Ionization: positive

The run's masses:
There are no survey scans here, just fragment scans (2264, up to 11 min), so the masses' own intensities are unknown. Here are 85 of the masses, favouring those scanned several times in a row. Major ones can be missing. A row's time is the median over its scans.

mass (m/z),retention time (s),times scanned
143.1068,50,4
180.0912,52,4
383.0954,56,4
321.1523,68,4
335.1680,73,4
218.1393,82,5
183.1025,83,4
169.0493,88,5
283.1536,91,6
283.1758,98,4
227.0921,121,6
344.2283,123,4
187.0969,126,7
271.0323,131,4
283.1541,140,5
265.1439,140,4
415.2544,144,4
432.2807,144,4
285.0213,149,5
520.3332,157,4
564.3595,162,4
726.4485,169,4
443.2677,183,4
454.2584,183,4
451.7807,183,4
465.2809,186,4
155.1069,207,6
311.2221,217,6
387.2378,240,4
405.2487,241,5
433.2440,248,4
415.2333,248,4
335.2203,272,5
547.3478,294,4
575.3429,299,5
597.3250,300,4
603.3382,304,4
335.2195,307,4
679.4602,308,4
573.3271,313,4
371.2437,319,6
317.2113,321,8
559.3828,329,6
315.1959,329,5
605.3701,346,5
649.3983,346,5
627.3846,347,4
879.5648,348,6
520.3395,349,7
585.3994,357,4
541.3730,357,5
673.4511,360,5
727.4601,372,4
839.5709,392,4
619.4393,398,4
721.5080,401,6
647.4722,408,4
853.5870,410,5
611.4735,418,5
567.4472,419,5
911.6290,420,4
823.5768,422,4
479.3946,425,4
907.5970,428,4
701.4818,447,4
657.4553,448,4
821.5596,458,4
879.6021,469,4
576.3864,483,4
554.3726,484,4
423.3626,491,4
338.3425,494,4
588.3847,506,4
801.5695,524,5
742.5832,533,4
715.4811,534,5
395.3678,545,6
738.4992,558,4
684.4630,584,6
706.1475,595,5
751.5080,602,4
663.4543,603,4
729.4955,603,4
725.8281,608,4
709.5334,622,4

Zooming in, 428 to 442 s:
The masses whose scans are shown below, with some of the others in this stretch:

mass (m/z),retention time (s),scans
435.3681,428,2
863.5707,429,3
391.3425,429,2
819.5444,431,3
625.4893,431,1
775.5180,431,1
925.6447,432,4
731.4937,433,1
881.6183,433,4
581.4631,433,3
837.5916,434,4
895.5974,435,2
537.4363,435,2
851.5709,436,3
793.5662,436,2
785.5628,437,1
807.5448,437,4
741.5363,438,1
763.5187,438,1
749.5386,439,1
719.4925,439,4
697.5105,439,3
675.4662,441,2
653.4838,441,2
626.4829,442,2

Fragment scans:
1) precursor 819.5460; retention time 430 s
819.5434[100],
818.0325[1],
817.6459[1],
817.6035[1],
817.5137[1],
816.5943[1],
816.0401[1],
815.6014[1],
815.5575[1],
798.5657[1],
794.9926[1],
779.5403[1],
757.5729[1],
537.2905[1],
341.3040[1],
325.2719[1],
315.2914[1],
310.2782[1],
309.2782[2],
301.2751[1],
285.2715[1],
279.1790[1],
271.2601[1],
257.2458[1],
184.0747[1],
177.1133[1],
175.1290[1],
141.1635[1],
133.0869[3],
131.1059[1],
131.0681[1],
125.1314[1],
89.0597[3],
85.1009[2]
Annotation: Best ion formula, uncertain: C43H79O14+.

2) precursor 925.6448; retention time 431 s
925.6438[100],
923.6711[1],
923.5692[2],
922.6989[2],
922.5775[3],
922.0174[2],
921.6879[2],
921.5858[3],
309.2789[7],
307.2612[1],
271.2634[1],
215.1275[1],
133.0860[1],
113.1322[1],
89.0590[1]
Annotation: By mass alone: 113.1322 C8H17+.

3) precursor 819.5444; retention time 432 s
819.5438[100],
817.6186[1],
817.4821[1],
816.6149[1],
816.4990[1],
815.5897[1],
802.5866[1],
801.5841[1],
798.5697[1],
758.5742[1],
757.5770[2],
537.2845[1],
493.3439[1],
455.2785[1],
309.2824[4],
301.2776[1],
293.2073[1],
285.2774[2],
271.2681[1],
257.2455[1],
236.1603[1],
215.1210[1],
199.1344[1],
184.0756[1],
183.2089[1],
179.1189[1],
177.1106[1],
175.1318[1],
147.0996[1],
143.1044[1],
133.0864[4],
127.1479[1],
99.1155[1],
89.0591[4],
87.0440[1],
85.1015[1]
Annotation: By mass alone: 127.1479 C9H19+, 87.0440 C4H7O2+, 85.1015 C6H13+.

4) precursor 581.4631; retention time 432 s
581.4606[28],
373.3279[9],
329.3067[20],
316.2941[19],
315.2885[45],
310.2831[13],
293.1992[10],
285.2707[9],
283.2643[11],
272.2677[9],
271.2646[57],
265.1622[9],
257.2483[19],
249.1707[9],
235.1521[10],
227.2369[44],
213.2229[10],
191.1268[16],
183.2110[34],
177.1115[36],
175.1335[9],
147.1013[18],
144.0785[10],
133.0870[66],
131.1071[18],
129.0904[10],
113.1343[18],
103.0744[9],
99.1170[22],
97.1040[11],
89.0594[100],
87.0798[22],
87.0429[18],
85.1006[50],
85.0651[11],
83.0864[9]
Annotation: [M+H]+ of C31H64O9; a weak lead is CCCCCCCCCCCCOCC(C)OCC(C)OCC(C)OCCOCCOCCOCCOCCO or something close to it. Class: Organooxygen compounds.

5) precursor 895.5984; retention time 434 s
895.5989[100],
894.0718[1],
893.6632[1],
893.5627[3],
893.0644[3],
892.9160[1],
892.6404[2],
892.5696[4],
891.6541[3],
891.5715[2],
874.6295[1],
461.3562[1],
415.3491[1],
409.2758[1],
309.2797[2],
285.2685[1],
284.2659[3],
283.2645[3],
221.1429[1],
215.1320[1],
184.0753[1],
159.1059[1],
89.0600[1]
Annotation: Best ion formula, uncertain: C44H88NaO16+. This ion alone may not settle the call.

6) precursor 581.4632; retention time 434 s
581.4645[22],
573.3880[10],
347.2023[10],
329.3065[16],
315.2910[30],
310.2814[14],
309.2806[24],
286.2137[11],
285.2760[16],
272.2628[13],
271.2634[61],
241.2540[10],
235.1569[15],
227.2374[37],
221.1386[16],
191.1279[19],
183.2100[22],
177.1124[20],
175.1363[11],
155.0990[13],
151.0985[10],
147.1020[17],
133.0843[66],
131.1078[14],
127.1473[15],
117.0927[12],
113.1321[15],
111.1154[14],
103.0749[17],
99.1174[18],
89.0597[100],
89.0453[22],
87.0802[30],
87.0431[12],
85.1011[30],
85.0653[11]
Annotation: [M+H]+ of C31H64O9; a weak lead is CCCCCCCCCCCCOCC(C)OCC(C)OCC(C)OCCOCCOCCOCCOCCO or something close to it. Class: Organooxygen compounds.

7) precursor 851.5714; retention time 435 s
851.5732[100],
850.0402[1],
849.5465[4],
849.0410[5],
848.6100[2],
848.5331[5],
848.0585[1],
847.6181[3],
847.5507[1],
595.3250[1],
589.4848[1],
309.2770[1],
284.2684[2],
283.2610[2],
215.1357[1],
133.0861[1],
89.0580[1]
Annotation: Best ion formula, uncertain: C42H84NaO15+. This ion alone may not settle the call.

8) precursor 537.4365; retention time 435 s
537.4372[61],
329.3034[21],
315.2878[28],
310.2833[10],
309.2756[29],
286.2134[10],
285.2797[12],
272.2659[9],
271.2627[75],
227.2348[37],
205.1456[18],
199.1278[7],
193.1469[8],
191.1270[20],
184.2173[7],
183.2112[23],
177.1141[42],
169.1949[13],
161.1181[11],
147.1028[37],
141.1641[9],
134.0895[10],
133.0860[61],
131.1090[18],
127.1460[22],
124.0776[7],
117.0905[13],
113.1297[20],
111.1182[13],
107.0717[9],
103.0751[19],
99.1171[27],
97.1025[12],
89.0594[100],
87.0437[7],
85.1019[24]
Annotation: Best ion formula, uncertain: C29H61O8+. This ion alone may not settle the call.

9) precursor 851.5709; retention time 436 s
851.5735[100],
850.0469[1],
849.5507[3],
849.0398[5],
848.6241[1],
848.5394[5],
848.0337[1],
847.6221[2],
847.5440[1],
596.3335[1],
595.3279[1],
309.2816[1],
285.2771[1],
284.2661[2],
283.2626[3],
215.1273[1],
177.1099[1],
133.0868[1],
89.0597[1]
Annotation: Best ion formula, uncertain: C42H84NaO15+. This ion alone may not settle the call.

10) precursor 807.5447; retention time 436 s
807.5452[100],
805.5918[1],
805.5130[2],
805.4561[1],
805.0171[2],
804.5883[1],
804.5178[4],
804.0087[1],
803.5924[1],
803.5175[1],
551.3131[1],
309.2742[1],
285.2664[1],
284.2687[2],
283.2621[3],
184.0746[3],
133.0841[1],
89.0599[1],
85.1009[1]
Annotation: By mass alone: 89.0599 C4H9O2+, 85.1009 C6H13+.

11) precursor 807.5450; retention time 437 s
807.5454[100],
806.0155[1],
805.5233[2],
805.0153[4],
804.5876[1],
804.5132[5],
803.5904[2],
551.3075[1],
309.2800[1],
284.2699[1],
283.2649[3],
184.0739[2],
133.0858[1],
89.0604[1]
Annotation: By mass alone: 89.0604 C4H9O2+.

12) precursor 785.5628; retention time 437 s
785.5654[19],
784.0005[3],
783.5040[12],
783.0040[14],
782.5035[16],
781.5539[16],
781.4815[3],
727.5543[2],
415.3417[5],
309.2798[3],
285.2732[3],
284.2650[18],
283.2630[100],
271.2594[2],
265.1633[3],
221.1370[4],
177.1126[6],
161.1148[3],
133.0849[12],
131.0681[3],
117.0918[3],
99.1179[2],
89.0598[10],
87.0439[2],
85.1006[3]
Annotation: [M+H]+ of C40H80O14; a weak lead is CCCCCCCCCCCCCCCC(=O)OCCOCCOCCOCCOCCOCCOCCOCCOCCOCCOCCOCCO or something close to it.

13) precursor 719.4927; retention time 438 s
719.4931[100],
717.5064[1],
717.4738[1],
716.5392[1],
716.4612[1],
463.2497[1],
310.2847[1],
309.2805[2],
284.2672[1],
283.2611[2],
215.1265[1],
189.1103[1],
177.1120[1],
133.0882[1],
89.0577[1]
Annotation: Best ion formula, uncertain: C36H72NaO12+.

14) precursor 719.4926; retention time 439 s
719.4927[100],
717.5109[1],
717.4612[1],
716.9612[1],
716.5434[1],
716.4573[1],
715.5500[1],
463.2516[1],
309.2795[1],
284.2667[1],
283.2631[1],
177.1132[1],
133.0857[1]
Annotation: Best ion formula, uncertain: C36H72NaO12+. This scan alone may not settle the call.

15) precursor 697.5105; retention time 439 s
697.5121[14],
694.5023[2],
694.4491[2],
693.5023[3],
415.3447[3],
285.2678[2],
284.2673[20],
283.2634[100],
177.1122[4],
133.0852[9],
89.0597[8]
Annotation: Best ion formula, uncertain: C36H73O12+. This ion alone may not settle the call.

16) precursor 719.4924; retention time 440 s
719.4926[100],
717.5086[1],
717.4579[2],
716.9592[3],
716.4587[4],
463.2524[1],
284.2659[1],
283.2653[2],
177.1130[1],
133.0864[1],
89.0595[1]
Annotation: Best ion formula, uncertain: C36H72NaO12+.

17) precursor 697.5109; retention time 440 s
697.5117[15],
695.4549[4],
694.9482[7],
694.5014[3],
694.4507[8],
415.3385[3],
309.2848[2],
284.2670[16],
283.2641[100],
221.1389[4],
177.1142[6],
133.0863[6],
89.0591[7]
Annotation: Best ion formula, uncertain: C36H73O12+. This ion alone may not settle the call.

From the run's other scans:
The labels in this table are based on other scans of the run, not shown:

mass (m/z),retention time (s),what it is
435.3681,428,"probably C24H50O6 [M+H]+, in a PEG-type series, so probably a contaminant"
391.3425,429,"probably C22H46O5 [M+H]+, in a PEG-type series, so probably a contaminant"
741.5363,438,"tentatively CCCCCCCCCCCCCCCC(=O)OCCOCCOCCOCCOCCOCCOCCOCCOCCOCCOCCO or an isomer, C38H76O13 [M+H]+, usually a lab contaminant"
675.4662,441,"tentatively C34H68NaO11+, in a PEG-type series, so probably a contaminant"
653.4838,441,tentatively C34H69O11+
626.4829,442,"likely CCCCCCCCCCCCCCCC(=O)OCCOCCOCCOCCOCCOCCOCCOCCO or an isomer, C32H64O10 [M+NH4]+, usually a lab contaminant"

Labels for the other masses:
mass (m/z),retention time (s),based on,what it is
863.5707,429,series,"likely a PEG-type polymer or detergent, one of a series 44.026 Da apart in neutral mass"
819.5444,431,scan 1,"tentatively C43H79O14+, in a PEG-type series, so probably a contaminant"
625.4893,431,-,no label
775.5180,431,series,"likely a PEG-type polymer or detergent, one of a series 44.026 Da apart in neutral mass"
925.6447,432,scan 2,no label
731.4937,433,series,"likely a PEG-type polymer or detergent, one of a series 44.026 Da apart in neutral mass"
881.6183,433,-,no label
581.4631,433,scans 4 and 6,"tentatively CCCCCCCCCCCCOCC(C)OCC(C)OCC(C)OCCOCCOCCOCCOCCO or an isomer, C31H64O9 [M+H]+, usually a lab contaminant"
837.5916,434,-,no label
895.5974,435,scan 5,"tentatively C44H88NaO16+, in a PEG-type series, so probably a contaminant"
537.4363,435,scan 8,tentatively C29H61O8+
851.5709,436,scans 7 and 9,"tentatively C42H84NaO15+, in a PEG-type series, so probably a contaminant"
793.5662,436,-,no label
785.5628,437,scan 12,"tentatively CCCCCCCCCCCCCCCC(=O)OCCOCCOCCOCCOCCOCCOCCOCCOCCOCCOCCOCCO or an isomer, C40H80O14 [M+H]+, usually a lab contaminant"
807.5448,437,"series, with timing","probably [M+Na]+ of the molecule that gives 785.5628 (C40H80O14), usually a lab contaminant"
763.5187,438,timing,"probably [M+Na]+ of the molecule that gives 741.5363 (C38H76O13), usually a lab contaminant"
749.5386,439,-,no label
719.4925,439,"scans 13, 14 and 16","tentatively C36H72NaO12+, in a PEG-type series, so probably a contaminant"
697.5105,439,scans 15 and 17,tentatively C36H73O12+

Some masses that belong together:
- At 437 s, 2 masses probably come from one molecule, tentatively CCCCCCCCCCCCCCCC(=O)OCCOCCOCCOCCOCCOCCOCCOCCOCCOCCOCCOCCO or an isomer (C40H80O14), usually a lab contaminant: 785.5628 [M+H]+ and 807.5448 [M+Na]+.
- At 438 s, 2 masses probably come from one molecule, tentatively CCCCCCCCCCCCCCCC(=O)OCCOCCOCCOCCOCCOCCOCCOCCOCCOCCOCCO or an isomer (C38H76O13), usually a lab contaminant: 741.5363 [M+H]+ and 763.5187 [M+Na]+.